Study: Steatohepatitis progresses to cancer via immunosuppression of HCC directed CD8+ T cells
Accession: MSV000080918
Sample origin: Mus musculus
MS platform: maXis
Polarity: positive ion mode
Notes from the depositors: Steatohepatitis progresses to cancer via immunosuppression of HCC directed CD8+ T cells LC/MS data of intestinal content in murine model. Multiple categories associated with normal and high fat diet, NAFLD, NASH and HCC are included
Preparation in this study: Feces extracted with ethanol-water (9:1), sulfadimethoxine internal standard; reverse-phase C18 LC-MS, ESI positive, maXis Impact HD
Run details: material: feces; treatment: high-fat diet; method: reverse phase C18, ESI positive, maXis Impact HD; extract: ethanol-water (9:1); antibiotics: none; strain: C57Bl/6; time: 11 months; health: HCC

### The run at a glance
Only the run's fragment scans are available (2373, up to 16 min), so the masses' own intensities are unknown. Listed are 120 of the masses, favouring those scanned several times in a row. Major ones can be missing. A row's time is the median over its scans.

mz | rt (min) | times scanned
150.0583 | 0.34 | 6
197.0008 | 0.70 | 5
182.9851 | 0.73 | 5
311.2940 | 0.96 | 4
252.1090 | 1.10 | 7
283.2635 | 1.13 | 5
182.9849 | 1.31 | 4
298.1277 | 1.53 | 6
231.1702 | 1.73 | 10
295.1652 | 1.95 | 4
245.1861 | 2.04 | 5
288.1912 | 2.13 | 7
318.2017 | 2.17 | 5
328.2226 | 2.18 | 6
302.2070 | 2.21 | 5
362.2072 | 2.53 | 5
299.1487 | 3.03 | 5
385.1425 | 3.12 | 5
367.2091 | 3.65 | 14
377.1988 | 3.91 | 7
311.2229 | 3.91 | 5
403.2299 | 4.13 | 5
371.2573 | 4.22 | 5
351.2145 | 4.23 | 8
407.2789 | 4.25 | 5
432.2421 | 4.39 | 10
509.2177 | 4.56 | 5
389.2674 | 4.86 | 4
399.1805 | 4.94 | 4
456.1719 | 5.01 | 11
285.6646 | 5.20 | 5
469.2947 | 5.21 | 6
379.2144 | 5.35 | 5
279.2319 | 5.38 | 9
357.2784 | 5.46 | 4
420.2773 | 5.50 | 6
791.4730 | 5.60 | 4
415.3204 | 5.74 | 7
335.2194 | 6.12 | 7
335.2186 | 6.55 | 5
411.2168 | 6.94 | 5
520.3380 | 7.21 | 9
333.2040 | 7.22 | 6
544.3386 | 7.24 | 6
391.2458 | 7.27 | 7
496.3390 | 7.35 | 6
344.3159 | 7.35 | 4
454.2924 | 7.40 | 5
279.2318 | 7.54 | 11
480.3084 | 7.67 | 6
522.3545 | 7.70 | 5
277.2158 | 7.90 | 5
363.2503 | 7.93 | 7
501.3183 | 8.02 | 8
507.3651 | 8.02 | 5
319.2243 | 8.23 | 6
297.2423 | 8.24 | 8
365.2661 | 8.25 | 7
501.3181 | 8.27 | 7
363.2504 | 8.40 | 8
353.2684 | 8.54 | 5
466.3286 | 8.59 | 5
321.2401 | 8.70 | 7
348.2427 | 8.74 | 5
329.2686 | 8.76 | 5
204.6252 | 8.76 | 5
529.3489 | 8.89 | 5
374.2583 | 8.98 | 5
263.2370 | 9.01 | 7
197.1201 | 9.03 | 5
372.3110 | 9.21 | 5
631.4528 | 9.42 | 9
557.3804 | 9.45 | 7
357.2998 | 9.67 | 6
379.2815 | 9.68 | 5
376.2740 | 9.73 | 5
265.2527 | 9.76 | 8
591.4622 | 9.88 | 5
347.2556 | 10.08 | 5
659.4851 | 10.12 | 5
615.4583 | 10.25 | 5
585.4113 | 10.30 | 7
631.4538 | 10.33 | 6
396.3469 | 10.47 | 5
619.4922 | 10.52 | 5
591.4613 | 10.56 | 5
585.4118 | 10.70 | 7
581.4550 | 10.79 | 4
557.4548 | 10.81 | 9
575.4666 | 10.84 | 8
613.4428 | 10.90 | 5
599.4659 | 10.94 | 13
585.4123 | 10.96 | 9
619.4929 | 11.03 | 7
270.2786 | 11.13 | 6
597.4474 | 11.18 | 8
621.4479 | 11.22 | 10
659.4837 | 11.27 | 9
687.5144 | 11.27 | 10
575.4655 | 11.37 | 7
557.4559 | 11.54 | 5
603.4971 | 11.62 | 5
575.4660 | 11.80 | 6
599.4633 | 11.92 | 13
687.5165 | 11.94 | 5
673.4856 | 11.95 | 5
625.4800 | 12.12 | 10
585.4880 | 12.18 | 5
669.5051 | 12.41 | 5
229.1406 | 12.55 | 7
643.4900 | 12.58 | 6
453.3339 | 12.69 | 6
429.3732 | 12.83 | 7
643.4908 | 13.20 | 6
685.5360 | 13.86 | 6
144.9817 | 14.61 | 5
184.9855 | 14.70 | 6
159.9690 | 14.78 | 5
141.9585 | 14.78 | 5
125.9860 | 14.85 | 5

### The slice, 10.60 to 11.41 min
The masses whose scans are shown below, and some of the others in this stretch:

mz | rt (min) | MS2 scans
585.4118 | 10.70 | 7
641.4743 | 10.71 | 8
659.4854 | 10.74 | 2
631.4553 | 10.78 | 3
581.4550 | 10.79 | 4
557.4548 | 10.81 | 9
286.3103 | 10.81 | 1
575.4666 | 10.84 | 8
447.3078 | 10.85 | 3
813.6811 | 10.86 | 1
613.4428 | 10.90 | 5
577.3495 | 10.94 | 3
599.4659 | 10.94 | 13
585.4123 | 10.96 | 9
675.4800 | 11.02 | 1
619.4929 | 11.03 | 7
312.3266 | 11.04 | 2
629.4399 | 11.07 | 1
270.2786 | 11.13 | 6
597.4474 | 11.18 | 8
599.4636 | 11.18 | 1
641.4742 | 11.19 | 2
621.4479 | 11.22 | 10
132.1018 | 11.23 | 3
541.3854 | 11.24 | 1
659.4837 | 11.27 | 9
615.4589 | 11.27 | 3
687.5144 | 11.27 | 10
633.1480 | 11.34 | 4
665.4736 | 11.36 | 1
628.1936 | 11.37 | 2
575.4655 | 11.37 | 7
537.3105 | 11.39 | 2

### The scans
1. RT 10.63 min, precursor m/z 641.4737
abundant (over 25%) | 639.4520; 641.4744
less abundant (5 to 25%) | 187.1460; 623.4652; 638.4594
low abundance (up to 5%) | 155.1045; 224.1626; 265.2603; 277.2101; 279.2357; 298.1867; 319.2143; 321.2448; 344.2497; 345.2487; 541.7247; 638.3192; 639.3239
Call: Ion formula probably C38H66NaO6+. Another ion of the same compound would help confirm this.

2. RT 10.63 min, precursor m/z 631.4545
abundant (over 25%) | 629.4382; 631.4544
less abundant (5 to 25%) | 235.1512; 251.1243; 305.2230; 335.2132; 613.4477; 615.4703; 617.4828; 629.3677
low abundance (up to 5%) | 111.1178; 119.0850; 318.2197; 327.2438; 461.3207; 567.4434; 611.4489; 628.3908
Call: Neutral losses: HF to 611.4489. Fragments with one fitting formula: 119.0850 C9H11+. Formula: undetermined. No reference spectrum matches.

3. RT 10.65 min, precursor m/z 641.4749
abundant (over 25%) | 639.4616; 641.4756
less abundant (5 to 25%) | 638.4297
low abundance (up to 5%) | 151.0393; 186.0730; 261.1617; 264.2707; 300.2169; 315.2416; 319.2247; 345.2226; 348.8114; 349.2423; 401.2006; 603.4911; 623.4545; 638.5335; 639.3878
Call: Ion formula probably C38H66NaO6+. Another ion of the same compound would help confirm this.

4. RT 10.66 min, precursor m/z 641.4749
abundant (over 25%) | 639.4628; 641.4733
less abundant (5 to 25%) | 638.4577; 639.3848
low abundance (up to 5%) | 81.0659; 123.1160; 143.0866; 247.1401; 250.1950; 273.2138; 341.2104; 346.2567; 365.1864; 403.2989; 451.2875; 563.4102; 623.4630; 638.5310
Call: Ion formula probably C38H66NaO6+. Another ion of the same compound would help confirm this.

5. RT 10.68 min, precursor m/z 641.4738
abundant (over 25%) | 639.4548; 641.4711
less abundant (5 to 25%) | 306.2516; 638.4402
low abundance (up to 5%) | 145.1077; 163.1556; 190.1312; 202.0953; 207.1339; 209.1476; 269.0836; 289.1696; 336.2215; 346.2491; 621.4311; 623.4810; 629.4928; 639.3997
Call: Fragments with one fitting formula: 163.1556 C6H19N4O+, 145.1077 C5H13N4O+. Formula: undetermined. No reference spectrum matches.

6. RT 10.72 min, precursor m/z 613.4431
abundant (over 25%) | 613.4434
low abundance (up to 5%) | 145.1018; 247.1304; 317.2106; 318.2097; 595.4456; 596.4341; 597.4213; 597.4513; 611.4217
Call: Ion formula probably C36H62NaO6+. Another ion of the same compound would help confirm this.

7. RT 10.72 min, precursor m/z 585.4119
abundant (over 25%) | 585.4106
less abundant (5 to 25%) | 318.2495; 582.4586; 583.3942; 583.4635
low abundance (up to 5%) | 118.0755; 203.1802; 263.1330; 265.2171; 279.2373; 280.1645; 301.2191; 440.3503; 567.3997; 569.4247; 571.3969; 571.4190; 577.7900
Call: Neutral losses: H2O to 567.3997. Formula: undetermined. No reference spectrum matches.

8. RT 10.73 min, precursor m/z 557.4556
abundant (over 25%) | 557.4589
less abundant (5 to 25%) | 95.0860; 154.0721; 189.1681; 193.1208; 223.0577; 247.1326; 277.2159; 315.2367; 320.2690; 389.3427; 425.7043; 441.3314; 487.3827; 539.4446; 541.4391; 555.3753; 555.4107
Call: Ion formula probably C36H61O4+.

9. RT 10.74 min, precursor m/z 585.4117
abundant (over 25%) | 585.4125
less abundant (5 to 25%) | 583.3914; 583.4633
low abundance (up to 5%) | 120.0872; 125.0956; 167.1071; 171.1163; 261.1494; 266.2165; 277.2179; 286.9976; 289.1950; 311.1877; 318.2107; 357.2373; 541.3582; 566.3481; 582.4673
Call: Fragments with one fitting formula: 171.1163 C13H15+, 125.0956 C8H13O+. Formula: undetermined. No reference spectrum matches.

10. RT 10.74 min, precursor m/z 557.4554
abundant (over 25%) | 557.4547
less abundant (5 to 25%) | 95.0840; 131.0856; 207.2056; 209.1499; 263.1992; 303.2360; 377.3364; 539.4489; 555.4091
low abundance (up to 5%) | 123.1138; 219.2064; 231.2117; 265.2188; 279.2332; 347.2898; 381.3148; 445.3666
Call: Ion formula probably C36H61O4+.

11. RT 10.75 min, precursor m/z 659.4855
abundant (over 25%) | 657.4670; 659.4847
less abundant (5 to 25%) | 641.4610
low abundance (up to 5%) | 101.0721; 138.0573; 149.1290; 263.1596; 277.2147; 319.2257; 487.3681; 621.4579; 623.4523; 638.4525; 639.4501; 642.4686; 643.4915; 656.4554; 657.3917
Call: Ion formula probably C40H67O7+. A better scan would help confirm this.

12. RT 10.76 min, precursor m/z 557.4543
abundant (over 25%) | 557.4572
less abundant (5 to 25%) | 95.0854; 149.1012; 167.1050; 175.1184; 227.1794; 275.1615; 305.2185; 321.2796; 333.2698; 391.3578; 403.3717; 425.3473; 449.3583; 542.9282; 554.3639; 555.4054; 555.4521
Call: Ion formula probably C36H61O4+. A better scan would help confirm this.

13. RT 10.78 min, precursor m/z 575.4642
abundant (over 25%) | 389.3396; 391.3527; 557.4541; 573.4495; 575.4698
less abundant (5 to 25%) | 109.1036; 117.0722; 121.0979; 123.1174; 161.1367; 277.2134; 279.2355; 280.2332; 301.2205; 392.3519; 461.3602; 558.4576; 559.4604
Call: Ion formula probably C36H63O5+. A better scan would help confirm this.

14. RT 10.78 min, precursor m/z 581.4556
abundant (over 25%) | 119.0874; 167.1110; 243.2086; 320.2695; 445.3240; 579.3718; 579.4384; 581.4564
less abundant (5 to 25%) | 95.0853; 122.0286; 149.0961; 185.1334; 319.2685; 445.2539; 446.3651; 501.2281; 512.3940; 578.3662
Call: Ion formula probably C38H61O4+. Some main peaks are unassigned, so the spectrum may be mixed.

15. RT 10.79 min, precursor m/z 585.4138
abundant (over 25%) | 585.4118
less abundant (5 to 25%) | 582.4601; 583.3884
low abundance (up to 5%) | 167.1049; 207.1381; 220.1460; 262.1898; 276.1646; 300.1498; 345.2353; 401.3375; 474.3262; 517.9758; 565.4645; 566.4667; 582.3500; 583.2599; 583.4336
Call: Formula: undetermined. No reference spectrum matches.

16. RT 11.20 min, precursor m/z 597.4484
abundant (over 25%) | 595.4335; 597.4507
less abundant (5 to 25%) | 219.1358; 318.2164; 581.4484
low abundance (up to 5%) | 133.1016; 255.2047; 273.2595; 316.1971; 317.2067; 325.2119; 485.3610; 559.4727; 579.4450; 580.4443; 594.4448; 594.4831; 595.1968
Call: Ion formula probably C38H61O5+. A better scan would help confirm this.

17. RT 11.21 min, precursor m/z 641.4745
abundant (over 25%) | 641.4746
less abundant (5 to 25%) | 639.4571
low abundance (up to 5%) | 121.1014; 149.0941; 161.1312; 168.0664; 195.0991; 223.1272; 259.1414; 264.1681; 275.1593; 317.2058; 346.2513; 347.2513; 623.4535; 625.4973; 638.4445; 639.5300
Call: Ion formula probably C38H66NaO6+.

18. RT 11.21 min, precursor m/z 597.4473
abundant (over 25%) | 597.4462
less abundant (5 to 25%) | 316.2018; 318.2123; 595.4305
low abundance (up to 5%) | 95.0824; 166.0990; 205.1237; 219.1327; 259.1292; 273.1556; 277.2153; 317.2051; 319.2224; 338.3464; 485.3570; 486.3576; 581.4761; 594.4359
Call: Ion formula probably C36H62NaO5+. Another ion of the same compound would help confirm this.

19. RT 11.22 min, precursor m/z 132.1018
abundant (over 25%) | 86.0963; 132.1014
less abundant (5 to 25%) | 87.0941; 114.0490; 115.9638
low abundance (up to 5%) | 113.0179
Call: Tentatively Leucine, CC(C)CC(N)C(=O)O or a related isomer (C6H13NO2, [M+H]+). (p = 0.65). Likely class: Carboxylic acids and derivatives.
Peak assignments: m/z 86.0963 C5H12N+ (loss of CH2O2); m/z 132.1014 C6H14NO2+ (precursor)

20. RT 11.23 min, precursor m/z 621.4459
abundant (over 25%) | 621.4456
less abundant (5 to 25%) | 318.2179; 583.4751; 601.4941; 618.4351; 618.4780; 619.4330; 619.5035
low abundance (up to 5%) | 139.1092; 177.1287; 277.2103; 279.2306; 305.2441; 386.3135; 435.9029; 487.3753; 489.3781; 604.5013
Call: Formula: undetermined. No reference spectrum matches.

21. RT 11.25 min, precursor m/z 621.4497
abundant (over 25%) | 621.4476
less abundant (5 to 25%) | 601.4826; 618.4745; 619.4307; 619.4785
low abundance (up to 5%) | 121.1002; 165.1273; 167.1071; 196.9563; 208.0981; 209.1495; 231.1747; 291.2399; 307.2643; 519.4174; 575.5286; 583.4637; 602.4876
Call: Fragments with one fitting formula: 165.1273 C11H17O+. Formula: undetermined. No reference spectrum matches.

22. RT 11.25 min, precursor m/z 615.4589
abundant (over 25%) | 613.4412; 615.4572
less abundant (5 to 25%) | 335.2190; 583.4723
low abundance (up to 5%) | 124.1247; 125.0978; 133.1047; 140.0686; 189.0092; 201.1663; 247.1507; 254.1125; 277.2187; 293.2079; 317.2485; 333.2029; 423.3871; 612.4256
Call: Ion formula probably C36H64NaO6+.

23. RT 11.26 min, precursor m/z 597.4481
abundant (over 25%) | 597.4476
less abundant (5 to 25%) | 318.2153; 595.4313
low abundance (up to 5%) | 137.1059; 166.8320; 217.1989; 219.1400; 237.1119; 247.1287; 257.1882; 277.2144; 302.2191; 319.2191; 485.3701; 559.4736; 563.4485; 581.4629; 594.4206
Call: Ion formula probably C36H62NaO5+. Another ion of the same compound would help confirm this.

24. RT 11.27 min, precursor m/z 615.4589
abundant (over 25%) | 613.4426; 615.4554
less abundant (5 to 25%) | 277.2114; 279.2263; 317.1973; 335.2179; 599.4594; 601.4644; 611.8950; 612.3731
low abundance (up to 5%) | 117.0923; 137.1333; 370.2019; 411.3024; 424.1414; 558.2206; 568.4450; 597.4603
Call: Ion formula probably C36H64NaO6+.

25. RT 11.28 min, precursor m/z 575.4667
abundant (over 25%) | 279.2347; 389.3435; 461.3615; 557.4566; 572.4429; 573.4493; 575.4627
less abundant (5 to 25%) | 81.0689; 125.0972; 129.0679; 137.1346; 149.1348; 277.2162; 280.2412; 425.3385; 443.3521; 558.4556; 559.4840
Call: Neutral losses: H2O to 557.4566. Ranked ion formulas (unconfirmed): C36H63O5+, score 0.85. Assuming C36H63O5+: fragment formulas: 557.4566 C36H61O4+, 461.3615 C29H49O4+, 443.3521 C29H47O3+, 277.2162 C18H29O2+, 81.0689 C6H9+. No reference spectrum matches.

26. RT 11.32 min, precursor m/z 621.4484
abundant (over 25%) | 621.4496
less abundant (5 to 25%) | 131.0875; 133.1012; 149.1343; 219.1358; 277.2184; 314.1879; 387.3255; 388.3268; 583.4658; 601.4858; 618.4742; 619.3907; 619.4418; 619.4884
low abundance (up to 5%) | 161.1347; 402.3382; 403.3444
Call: Fragments with one fitting formula: 133.1012 C10H13+. Formula: undetermined. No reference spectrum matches.

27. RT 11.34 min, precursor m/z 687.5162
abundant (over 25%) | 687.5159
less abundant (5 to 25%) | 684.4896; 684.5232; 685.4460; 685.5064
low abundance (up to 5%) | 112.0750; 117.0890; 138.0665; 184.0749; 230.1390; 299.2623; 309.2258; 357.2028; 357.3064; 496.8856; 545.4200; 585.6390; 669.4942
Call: Fragments with one fitting formula: 138.0665 C6H8N3O+, 112.0750 C6H10NO+. Formula: undetermined. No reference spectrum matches.

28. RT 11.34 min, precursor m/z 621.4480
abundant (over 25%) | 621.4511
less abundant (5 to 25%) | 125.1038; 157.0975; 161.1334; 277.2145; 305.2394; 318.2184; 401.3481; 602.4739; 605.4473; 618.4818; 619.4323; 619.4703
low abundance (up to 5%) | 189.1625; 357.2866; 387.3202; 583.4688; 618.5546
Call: Formula: undetermined. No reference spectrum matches.

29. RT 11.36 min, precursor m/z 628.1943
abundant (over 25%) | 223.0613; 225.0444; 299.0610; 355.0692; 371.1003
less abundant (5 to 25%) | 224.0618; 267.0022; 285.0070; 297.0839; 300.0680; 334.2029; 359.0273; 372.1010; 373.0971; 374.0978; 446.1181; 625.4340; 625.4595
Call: Likely siloxane background ion. (p = 0.95)

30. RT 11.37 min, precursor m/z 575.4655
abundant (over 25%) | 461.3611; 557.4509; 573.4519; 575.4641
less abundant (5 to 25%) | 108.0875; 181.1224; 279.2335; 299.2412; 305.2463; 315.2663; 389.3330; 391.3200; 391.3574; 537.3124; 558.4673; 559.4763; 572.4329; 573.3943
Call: Ion formula probably C36H63O5+. A better scan would help confirm this.

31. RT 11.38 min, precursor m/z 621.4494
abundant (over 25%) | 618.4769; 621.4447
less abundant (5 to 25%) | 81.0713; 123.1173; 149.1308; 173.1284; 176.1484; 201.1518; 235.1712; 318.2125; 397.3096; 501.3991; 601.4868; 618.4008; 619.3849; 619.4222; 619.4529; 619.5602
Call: Fragments with one fitting formula: 173.1284 C8H17N2O2+. Formula: undetermined. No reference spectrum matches.

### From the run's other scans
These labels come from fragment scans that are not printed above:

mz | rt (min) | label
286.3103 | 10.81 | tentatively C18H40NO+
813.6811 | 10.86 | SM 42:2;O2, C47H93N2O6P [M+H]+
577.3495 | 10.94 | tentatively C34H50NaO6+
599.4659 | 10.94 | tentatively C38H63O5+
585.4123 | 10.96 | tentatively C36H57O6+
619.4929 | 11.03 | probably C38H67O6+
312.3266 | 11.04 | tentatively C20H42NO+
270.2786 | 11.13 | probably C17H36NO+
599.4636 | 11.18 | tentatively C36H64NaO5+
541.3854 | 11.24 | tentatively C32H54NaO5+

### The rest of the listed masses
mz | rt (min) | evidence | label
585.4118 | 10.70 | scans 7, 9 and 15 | unlabelled
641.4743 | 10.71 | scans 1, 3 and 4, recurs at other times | tentatively C38H66NaO6+ (perhaps background, or a peak's tail)
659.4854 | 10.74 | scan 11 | tentatively C40H67O7+
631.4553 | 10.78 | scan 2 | unlabelled
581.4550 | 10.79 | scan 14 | tentatively C38H61O4+ (the spectrum may be mixed)
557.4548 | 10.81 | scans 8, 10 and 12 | tentatively C36H61O4+
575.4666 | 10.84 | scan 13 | tentatively C36H63O5+
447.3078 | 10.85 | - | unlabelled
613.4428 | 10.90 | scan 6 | tentatively C36H62NaO6+
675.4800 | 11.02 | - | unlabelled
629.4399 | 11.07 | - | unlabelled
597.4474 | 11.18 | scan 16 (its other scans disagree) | tentatively C38H61O5+
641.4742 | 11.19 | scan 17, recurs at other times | tentatively C38H66NaO6+ (perhaps background, or a peak's tail)
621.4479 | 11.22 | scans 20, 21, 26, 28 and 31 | unlabelled
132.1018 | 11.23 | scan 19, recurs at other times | tentatively Leucine or an isomer, C6H13NO2 [M+H]+ (perhaps background, or a peak's tail)
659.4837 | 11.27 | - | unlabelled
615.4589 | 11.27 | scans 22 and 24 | tentatively C36H64NaO6+
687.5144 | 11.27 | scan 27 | unlabelled
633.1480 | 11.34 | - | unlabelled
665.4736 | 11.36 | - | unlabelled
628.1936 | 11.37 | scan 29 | probably a siloxane background ion
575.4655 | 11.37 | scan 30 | tentatively C36H63O5+
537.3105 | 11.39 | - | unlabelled